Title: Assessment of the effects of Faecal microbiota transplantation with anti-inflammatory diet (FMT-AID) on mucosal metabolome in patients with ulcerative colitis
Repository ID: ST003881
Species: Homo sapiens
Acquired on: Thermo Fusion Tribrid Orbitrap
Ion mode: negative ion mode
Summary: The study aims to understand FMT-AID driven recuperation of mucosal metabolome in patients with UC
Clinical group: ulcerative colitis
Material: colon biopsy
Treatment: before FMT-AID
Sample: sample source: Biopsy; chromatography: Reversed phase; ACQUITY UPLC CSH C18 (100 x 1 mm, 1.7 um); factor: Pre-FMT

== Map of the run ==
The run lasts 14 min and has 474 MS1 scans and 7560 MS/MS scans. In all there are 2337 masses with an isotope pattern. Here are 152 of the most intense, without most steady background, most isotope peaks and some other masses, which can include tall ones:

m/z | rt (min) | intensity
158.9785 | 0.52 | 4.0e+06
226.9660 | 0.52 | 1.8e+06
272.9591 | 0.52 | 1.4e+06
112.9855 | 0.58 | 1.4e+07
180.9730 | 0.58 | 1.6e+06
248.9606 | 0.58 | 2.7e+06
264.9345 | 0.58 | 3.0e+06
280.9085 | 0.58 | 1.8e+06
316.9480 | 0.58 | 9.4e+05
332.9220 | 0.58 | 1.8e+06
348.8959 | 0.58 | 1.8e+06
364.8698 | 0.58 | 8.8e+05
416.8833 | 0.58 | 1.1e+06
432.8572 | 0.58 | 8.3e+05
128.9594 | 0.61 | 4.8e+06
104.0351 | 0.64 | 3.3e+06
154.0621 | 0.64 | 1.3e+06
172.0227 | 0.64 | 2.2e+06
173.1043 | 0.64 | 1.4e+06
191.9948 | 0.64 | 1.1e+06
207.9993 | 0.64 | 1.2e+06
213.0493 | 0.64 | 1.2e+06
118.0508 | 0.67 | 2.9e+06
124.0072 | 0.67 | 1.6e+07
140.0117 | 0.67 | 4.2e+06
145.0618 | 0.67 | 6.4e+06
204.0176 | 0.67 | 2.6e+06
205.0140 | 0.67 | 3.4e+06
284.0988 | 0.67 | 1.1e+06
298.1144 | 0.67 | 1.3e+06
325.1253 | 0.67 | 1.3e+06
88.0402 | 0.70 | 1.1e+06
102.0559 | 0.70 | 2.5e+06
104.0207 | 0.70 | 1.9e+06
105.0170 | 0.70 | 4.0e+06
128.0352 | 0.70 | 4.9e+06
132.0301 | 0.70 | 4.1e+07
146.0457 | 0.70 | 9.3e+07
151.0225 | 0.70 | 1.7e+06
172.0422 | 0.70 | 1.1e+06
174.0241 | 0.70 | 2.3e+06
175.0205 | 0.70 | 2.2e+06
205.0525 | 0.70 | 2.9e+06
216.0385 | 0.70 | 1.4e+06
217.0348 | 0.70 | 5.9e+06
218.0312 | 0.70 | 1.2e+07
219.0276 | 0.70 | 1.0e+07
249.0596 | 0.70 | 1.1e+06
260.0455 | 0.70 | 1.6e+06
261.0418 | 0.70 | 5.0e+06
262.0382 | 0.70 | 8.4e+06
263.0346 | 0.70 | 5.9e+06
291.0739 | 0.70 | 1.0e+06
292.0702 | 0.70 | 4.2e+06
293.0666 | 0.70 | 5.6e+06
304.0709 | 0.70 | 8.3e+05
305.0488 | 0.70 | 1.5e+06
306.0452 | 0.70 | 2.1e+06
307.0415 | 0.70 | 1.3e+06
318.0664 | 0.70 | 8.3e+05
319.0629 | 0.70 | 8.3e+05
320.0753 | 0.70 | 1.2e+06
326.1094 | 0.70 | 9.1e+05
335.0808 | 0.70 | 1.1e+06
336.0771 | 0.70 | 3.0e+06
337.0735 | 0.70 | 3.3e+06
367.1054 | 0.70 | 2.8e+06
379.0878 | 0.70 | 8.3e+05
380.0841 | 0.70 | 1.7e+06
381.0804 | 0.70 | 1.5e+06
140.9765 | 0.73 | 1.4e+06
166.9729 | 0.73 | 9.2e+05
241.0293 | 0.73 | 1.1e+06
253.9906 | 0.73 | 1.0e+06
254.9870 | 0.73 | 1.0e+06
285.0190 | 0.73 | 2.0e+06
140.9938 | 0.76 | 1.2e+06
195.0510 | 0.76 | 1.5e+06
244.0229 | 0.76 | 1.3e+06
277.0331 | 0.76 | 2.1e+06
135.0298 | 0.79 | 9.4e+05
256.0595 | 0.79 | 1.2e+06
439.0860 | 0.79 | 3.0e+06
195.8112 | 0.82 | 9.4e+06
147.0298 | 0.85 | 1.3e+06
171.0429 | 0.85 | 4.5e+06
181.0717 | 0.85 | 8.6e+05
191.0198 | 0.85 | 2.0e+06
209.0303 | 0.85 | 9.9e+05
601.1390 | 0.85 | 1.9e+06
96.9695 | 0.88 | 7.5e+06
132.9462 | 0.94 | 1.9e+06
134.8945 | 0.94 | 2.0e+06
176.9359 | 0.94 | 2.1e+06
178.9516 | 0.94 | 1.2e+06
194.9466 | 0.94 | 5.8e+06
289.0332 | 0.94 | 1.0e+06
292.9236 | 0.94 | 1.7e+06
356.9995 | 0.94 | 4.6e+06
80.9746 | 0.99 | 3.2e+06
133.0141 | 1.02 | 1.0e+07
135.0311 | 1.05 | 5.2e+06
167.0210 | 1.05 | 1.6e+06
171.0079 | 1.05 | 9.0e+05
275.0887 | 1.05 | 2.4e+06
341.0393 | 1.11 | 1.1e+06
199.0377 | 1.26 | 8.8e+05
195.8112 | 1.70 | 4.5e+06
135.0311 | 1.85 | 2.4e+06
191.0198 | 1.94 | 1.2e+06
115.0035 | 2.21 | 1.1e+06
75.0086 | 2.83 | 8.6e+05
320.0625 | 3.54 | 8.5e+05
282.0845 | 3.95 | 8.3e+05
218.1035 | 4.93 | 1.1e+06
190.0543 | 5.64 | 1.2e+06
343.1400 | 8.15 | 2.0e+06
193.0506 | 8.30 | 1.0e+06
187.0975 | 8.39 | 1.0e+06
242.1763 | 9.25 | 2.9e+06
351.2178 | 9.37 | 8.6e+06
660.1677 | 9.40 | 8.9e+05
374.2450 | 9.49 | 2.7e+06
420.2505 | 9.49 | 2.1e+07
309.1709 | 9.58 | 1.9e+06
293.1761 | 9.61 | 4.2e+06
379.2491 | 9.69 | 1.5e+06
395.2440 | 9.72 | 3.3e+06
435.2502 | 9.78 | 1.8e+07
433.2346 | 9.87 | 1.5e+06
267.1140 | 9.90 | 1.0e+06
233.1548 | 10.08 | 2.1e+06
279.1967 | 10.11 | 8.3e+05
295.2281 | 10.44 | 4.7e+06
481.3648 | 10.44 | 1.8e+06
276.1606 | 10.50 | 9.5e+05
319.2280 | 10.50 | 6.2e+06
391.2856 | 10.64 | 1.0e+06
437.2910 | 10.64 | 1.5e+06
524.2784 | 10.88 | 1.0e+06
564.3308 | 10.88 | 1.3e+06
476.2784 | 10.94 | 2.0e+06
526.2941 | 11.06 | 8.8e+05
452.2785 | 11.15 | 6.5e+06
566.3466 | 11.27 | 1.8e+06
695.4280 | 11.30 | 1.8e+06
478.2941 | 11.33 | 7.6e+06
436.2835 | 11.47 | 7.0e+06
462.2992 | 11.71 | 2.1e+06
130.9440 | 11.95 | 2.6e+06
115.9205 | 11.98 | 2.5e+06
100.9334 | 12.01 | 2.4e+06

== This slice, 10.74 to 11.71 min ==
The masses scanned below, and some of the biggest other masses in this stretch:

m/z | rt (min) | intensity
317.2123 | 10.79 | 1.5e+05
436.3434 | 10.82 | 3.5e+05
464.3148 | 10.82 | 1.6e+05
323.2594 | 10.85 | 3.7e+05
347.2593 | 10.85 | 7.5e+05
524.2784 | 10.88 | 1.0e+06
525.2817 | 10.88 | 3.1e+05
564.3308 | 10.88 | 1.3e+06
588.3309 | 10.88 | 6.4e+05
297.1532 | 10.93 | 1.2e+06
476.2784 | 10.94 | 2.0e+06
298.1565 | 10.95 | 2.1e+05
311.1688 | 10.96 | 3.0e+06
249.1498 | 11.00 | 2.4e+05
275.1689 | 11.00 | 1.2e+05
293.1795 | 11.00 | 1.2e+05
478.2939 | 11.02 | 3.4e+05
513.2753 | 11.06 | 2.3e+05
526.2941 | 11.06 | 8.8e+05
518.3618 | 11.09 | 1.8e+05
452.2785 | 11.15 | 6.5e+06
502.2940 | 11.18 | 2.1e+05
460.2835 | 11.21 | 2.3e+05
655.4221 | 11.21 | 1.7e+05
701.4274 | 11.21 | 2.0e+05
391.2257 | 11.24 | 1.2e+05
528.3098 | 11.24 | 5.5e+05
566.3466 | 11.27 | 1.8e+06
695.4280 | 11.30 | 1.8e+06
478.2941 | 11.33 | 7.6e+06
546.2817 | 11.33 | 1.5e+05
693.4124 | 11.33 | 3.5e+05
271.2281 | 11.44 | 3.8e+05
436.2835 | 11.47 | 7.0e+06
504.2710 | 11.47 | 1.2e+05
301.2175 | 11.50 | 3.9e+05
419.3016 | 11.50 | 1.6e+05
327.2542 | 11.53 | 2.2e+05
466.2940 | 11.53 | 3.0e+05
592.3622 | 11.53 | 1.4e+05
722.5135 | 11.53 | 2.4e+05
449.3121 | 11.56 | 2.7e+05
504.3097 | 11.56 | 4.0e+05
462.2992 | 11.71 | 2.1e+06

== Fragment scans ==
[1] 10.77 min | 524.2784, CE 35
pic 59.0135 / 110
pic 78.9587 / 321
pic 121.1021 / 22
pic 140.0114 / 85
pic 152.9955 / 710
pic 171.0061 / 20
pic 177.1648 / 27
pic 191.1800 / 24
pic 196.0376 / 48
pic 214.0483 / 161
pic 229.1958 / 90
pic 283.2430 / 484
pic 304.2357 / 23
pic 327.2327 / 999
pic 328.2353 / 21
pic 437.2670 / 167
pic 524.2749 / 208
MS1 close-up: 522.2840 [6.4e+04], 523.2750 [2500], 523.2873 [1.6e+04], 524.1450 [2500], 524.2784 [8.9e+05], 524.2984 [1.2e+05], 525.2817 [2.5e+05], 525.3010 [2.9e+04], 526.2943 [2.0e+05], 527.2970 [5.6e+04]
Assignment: Level 3: LPE 22:6 | C27H44NO7P | [M-H]-. Double-bond position and branching are not determined.
Annotated peaks:
m/z 59.0135 C2H3O2-
m/z 78.9587 O3P-
m/z 140.0114 C2H7NO4P-
m/z 152.9955 C3H6O5P-
m/z 196.0376 C5H11NO5P-
m/z 214.0483 C5H13NO6P-
m/z 229.1958 C17H25-
m/z 283.2430 C21H31-
m/z 327.2327 C22H31O2- (C5H12NO5P lost)
m/z 524.2749 C27H43NO7P- (precursor)

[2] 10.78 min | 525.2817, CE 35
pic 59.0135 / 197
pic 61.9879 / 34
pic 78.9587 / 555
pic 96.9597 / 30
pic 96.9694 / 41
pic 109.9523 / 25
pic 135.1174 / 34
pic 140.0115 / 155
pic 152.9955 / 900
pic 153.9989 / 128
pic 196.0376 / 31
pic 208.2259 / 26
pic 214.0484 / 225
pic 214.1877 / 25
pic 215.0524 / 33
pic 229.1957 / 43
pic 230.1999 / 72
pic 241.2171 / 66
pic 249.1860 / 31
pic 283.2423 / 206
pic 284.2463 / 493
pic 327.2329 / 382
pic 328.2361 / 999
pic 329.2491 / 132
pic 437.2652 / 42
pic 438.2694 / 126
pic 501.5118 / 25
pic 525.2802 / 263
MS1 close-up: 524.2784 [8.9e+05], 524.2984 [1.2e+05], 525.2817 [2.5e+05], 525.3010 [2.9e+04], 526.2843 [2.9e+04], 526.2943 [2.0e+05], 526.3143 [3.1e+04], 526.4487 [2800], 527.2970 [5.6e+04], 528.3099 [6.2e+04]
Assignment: Ion formula C27H43NO7P-; adduct and structure open. The selected precursor is its M+1 isotope peak.

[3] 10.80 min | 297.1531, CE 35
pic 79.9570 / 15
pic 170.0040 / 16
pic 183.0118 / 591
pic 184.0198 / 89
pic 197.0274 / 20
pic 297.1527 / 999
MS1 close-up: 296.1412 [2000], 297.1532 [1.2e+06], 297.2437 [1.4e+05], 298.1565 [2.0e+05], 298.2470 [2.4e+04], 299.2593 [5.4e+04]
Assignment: Ion formula C16H25O3S-; adduct and structure open.
Annotated peaks:
m/z 183.0118 C8H7O3S- (C8H18 lost)
m/z 184.0198 C8H8O3S-•
m/z 297.1527 C16H25O3S- (precursor)

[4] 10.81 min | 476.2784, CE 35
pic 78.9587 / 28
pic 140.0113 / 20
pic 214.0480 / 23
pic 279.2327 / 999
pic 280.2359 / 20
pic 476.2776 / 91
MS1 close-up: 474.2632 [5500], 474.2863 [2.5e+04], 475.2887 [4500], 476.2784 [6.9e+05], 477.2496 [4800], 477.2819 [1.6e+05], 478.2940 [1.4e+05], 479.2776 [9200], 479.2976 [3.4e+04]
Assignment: lysophosphatidylethanolamine; LPE 18:2; C23H44NO7P; [M-H]-. The chain is known only by its carbons and double bonds.
Annotated peaks:
m/z 279.2327 C18H31O2- (C5H12NO5P lost)
m/z 476.2776 C23H43NO7P- (precursor)

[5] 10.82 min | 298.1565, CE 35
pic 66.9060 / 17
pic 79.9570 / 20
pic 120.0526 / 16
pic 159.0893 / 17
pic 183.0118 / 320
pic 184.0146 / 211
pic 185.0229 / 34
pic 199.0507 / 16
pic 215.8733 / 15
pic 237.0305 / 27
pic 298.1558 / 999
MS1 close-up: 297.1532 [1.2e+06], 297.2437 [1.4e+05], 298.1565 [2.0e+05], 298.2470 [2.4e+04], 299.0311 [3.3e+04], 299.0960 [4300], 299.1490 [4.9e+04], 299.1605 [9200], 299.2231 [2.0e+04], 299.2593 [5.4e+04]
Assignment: Ion C16H25O3S-, likely [M-H]- of C16H26O3S; structure open. The selected precursor is its M+1 isotope peak.

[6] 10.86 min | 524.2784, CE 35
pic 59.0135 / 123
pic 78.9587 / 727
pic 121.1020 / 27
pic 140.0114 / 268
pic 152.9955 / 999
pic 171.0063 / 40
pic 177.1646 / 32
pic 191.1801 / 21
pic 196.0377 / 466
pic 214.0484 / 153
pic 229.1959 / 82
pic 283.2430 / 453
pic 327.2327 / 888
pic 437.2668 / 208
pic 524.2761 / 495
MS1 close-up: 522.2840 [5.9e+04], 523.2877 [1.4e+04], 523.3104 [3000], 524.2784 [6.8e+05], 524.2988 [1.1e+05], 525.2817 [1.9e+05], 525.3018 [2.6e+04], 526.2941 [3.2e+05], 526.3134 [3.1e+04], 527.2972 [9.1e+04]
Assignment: Level 3: LPE 22:6 | C27H44NO7P | [M-H]-.
Annotated peaks:
m/z 59.0135 C2H3O2-
m/z 78.9587 O3P-
m/z 140.0114 C2H7NO4P-
m/z 152.9955 C3H6O5P-
m/z 196.0377 C5H11NO5P-
m/z 214.0484 C5H13NO6P-
m/z 229.1959 C17H25-
m/z 283.2430 C21H31-
m/z 327.2327 C22H31O2- (C5H12NO5P lost)
m/z 524.2761 C27H43NO7P- (precursor)

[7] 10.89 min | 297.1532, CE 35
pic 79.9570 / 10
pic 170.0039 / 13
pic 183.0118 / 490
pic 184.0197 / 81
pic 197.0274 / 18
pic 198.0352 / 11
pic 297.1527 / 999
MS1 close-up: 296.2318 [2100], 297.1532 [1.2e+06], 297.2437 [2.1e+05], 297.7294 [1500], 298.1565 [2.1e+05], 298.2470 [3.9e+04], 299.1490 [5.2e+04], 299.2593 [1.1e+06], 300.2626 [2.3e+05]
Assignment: Ion formula C16H25O3S-; adduct and structure open. Class: Benzene and substituted derivatives.
Annotated peaks:
m/z 183.0118 C8H7O3S- (C8H18 lost)
m/z 184.0197 C8H8O3S-•
m/z 297.1527 C16H25O3S- (precursor)

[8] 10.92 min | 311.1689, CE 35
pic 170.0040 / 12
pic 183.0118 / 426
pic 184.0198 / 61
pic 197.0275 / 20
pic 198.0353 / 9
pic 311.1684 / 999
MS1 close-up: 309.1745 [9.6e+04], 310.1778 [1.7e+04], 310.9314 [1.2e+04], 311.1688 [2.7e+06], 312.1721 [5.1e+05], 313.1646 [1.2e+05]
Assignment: Ion C17H27O3S-, likely [M-H]- of C17H28O3S; structure open.
Annotated peaks:
m/z 183.0118 C8H7O3S- (C9H20 lost)
m/z 184.0198 C8H8O3S-•
m/z 197.0275 C9H9O3S- (C8H18 lost)
m/z 311.1684 C17H27O3S- (precursor)
Structure candidates for C17H28O3S [M-H]-, most likely first:
13% 4-undecan-3-ylbenzenesulfonic acid, CCCCCCCCC(CC)c1ccc(S(=O)(=O)O)cc1
11% 4-undecan-6-ylbenzenesulfonic acid, CCCCCC(CCCCC)c1ccc(S(=O)(=O)O)cc1
7% C11-LAS, CCCCCCC(CCCC)c1ccc(S(=O)(=O)O)cc1
7% 4-undecan-2-ylbenzenesulfonic acid, CCCCCCCCCC(C)c1ccc(S(=O)(=O)O)cc1
62% none of these

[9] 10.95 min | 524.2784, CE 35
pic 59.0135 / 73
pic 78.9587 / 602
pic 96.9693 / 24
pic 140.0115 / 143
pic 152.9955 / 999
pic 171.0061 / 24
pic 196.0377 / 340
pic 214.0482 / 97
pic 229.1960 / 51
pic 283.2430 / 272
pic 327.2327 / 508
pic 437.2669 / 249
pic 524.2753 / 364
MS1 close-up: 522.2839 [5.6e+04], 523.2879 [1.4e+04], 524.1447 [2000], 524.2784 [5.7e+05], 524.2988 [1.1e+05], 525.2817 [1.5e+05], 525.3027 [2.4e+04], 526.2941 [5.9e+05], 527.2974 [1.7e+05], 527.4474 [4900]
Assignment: lysophosphatidylethanolamine; LPE 22:6; C27H44NO7P; [M-H]-. Double-bond position and branching are not determined.
Annotated peaks:
m/z 59.0135 C2H3O2-
m/z 78.9587 O3P-
m/z 140.0115 C2H7NO4P-
m/z 152.9955 C3H6O5P-
m/z 196.0377 C5H11NO5P-
m/z 214.0482 C5H13NO6P-
m/z 229.1960 C17H25-
m/z 283.2430 C21H31-
m/z 327.2327 C22H31O2- (C5H12NO5P lost)
m/z 524.2753 C27H43NO7P- (precursor)

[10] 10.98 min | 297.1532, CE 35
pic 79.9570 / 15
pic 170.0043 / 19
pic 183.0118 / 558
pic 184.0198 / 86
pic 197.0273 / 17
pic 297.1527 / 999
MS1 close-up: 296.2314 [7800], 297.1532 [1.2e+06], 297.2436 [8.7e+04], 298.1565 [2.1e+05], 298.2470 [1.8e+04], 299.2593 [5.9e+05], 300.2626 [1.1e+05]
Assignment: Ion C16H25O3S-, likely [M-H]- of C16H26O3S; structure open.
Annotated peaks:
m/z 183.0118 C8H7O3S- (C8H18 lost)
m/z 184.0198 C8H8O3S-•
m/z 297.1527 C16H25O3S- (precursor)
Structure candidates for C16H26O3S [M-H]-, most likely first:
19% 4-decan-3-ylbenzenesulfonic acid, CCCCCCCC(CC)c1ccc(S(=O)(=O)O)cc1
7% 4-decan-2-ylbenzenesulfonic acid, CCCCCCCCC(C)c1ccc(S(=O)(=O)O)cc1
5% 4-decylbenzenesulfonic acid, CCCCCCCCCCc1ccc(S(=O)(=O)O)cc1
4% 4-decan-5-ylbenzenesulfonic acid, CCCCCC(CCCC)c1ccc(S(=O)(=O)O)cc1
4% C10-LAS, CCCCCCC(CCC)c1ccc(S(=O)(=O)O)cc1
61% none of these

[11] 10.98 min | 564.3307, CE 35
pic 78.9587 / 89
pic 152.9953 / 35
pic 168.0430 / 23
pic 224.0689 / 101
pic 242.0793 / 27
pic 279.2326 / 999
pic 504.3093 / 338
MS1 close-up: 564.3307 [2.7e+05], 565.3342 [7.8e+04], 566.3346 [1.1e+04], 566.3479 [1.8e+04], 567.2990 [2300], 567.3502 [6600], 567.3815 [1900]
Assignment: Fragments are those of a lysophosphatidylcholine. Mass fits LPC 18:2, C26H50NO7P, as [M+HCOO]-. The chain is known only by its carbons and double bonds.
Annotated peaks:
m/z 78.9587 O3P-
m/z 224.0689 C7H15NO5P-
m/z 279.2326 C18H31O2-
m/z 504.3093 C25H47NO7P- (C2H4O2 lost)

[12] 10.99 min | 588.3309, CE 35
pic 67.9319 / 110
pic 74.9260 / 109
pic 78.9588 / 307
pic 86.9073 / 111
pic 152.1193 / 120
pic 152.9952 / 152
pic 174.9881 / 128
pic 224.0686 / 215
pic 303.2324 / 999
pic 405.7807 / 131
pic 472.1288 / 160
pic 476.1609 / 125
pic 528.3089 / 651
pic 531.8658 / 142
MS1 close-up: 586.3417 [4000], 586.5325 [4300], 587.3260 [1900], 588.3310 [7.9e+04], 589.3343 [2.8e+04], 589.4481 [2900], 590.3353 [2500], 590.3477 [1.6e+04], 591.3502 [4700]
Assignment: Lipid: LPC 20:4 (C28H50NO7P, [M+HCOO]-). Double-bond position and branching are not determined.
Annotated peaks:
m/z 78.9588 O3P-
m/z 152.9952 C3H6O5P-
m/z 224.0686 C7H15NO5P-
m/z 303.2324 C20H31O2-
m/z 528.3089 C27H47NO7P- (C2H4O2 lost)

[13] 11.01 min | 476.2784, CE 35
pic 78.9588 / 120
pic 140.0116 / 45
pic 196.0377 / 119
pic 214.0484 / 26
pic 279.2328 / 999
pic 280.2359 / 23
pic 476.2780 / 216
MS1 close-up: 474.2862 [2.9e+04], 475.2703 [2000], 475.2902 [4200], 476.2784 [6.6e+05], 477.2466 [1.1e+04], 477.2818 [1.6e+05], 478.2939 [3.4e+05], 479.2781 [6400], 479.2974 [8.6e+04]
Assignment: lysophosphatidylethanolamine; LPE 18:2; C23H44NO7P; [M-H]-.
Annotated peaks:
m/z 78.9588 O3P-
m/z 140.0116 C2H7NO4P-
m/z 196.0377 C5H11NO5P-
m/z 279.2328 C18H31O2- (C5H12NO5P lost)
m/z 476.2780 C23H43NO7P- (precursor)

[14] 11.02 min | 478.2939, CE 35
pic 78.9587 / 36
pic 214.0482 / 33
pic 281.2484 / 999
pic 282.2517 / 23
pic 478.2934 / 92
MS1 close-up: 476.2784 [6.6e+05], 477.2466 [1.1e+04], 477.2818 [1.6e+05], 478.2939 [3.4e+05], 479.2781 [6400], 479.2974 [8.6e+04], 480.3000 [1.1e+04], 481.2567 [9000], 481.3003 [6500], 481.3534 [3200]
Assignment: Fragments are those of a lysophosphatidylethanolamine. Mass fits LPE 18:1, C23H46NO7P, as [M-H]-.
Annotated peaks:
m/z 281.2484 C18H33O2- (C5H12NO5P lost)
m/z 478.2934 C23H45NO7P- (precursor)

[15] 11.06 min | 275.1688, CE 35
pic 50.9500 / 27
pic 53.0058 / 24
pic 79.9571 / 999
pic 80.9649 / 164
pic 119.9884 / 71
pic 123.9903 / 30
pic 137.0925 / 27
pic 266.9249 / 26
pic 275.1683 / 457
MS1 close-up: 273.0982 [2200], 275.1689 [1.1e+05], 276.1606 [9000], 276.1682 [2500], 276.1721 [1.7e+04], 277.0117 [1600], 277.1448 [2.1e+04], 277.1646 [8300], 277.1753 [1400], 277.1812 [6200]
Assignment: Ion C14H27O3S-, likely [M-H]- of C14H28O3S; structure open.
Annotated peaks:
m/z 80.9649 HO3S- (C14H26 lost)
m/z 275.1683 C14H27O3S- (precursor)
Structure candidates for C14H28O3S [M-H]-, most likely first:
44% tetradec-1-ene-1-sulfonic acid, CCCCCCCCCCCCC=CS(=O)(=O)O
56% none of these

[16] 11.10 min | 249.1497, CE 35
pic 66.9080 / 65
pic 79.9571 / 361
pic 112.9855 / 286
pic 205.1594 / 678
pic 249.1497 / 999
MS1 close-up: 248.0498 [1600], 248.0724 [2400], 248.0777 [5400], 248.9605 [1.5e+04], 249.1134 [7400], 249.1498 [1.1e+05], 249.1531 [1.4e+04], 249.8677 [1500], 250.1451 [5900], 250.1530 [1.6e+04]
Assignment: Ion C15H21O3-, likely [M-H]- of C15H22O3; structure open.
Annotated peaks:
m/z 205.1594 C14H21O- (CO2 lost)
m/z 249.1497 C15H21O3- (precursor)
Structure candidates for C15H22O3 [M-H]-, most likely first:
24% 3,5-Di-Tert-Butyl-4-Hydroxybenzoic Acid, CC(C)(C)c1cc(C(=O)O)cc(C(C)(C)C)c1O
6% 3,5-ditert-butyl-2-hydroxybenzoic acid, CC(C)(C)c1cc(C(=O)O)c(O)c(C(C)(C)C)c1
70% none of these

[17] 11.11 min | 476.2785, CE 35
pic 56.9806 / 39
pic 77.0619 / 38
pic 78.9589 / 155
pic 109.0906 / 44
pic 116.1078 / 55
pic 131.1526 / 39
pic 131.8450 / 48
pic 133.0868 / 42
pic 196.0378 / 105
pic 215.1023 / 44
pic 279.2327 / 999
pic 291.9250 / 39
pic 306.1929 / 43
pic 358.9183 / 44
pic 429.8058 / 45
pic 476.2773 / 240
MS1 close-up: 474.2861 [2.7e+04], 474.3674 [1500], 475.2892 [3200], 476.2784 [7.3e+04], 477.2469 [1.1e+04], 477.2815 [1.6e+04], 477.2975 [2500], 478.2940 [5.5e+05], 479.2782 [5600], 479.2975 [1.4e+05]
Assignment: Level 3: LPE 18:2 | C23H44NO7P | [M-H]-. The chain is known only by its carbons and double bonds.
Annotated peaks:
m/z 78.9589 O3P-
m/z 116.1078 C6H14NO-
m/z 133.0868 C6H13O3-
m/z 196.0378 C5H11NO5P-
m/z 279.2327 C18H31O2- (C5H12NO5P lost)
m/z 476.2773 C23H43NO7P- (precursor)

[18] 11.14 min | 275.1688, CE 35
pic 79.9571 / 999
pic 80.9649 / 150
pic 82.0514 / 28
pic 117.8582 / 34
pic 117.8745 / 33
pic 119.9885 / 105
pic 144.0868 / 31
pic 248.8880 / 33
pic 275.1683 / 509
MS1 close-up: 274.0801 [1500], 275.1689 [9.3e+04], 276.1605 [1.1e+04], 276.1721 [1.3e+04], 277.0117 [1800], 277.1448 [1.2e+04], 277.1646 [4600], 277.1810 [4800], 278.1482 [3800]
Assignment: Ion C14H27O3S-, likely [M-H]- of C14H28O3S; structure open.
Annotated peaks:
m/z 80.9649 HO3S- (C14H26 lost)
m/z 275.1683 C14H27O3S- (precursor)
Structure candidates for C14H28O3S [M-H]-, most likely first:
44% tetradec-1-ene-1-sulfonic acid, CCCCCCCCCCCCC=CS(=O)(=O)O
56% none of these

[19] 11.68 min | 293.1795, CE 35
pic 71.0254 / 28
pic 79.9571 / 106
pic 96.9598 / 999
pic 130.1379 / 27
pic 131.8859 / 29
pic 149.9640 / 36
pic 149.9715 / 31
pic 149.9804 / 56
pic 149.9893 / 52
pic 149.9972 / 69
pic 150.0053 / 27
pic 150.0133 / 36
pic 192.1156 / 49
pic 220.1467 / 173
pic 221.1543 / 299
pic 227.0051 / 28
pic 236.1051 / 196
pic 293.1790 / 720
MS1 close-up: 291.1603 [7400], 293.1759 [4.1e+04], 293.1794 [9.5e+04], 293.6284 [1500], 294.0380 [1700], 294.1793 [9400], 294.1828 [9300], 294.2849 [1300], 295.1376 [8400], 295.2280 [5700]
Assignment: Ion formula probably C14H29O4S-. This spectrum alone may not be enough to confirm it.
Annotated peaks:
m/z 96.9598 HO4S- (C14H28 lost)
m/z 221.1543 C14H21O2-
m/z 293.1790 C14H29O4S- (precursor)
Structure candidates for C14H30O4S [M-H]-, most likely first:
18% Myristyl sulfate, CCCCCCCCCCCCCCOS(=O)(=O)O
10% sodium-tetradecyl-sulfate, CCCCC(CC)CCC(CC(C)C)OS(=O)(=O)O
72% none of these

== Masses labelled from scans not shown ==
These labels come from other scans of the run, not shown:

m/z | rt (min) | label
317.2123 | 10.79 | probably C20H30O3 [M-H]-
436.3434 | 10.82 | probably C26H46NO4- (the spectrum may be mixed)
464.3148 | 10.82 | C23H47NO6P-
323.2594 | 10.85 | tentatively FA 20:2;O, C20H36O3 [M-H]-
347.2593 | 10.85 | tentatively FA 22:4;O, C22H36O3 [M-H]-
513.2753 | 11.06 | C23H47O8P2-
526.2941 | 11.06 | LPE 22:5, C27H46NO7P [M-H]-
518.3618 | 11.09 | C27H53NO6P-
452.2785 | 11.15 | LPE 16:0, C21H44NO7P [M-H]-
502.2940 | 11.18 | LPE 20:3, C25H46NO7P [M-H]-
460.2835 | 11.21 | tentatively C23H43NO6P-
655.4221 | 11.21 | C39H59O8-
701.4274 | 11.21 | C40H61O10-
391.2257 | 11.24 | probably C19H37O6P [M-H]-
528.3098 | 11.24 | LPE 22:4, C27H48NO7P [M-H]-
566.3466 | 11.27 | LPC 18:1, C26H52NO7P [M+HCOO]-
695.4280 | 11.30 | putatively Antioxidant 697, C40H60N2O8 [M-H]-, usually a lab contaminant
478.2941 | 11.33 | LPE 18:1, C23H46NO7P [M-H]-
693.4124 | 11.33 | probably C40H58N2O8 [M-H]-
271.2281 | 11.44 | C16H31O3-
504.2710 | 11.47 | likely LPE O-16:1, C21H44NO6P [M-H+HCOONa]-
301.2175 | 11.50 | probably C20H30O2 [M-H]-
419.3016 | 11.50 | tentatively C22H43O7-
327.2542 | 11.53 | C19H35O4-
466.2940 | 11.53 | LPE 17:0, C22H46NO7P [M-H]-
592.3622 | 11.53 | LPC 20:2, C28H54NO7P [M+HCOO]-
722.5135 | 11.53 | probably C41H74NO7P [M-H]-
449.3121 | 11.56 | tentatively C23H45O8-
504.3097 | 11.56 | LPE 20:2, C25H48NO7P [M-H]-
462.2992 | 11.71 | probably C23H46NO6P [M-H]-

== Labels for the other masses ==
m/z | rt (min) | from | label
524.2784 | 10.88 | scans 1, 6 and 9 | LPE 22:6, C27H44NO7P [M-H]-
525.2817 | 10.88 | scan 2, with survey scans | probably an isotope peak of 524.2784
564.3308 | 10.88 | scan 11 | LPC 18:2, C26H50NO7P [M+HCOO]-
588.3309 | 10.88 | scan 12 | LPC 20:4, C28H50NO7P [M+HCOO]-
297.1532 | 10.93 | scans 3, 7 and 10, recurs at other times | probably C16H26O3S [M-H]- (perhaps background, or a peak's tail)
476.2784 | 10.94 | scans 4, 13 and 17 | LPE 18:2, C23H44NO7P [M-H]-
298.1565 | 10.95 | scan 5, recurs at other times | perhaps an isotope peak of C16H25O3S- (perhaps background, or a peak's tail)
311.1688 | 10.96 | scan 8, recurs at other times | probably C17H28O3S [M-H]- (perhaps background, or a peak's tail)
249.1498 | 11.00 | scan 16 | probably C15H22O3 [M-H]-
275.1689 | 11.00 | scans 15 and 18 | probably C14H28O3S [M-H]-
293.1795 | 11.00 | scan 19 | tentatively C14H29O4S-
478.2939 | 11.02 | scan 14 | LPE 18:1, C23H46NO7P [M-H]-
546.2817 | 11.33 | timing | probably [M-H+HCOONa]- of the molecule that gives 478.2941 (LPE 18:1)
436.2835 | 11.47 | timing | probably [M-H]- of the molecule that gives 504.2710 (likely LPE O-16:1)

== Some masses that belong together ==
- At 11.33 min, 2 masses probably come from one molecule, LPE 18:1 (C23H46NO7P): 478.2941 [M-H]- and 546.2817 [M-H+HCOONa]-.
- At 11.47 min, 2 masses probably come from one molecule, likely LPE O-16:1 (C21H44NO6P): 504.2710 [M-H+HCOONa]- and 436.2835 [M-H]-.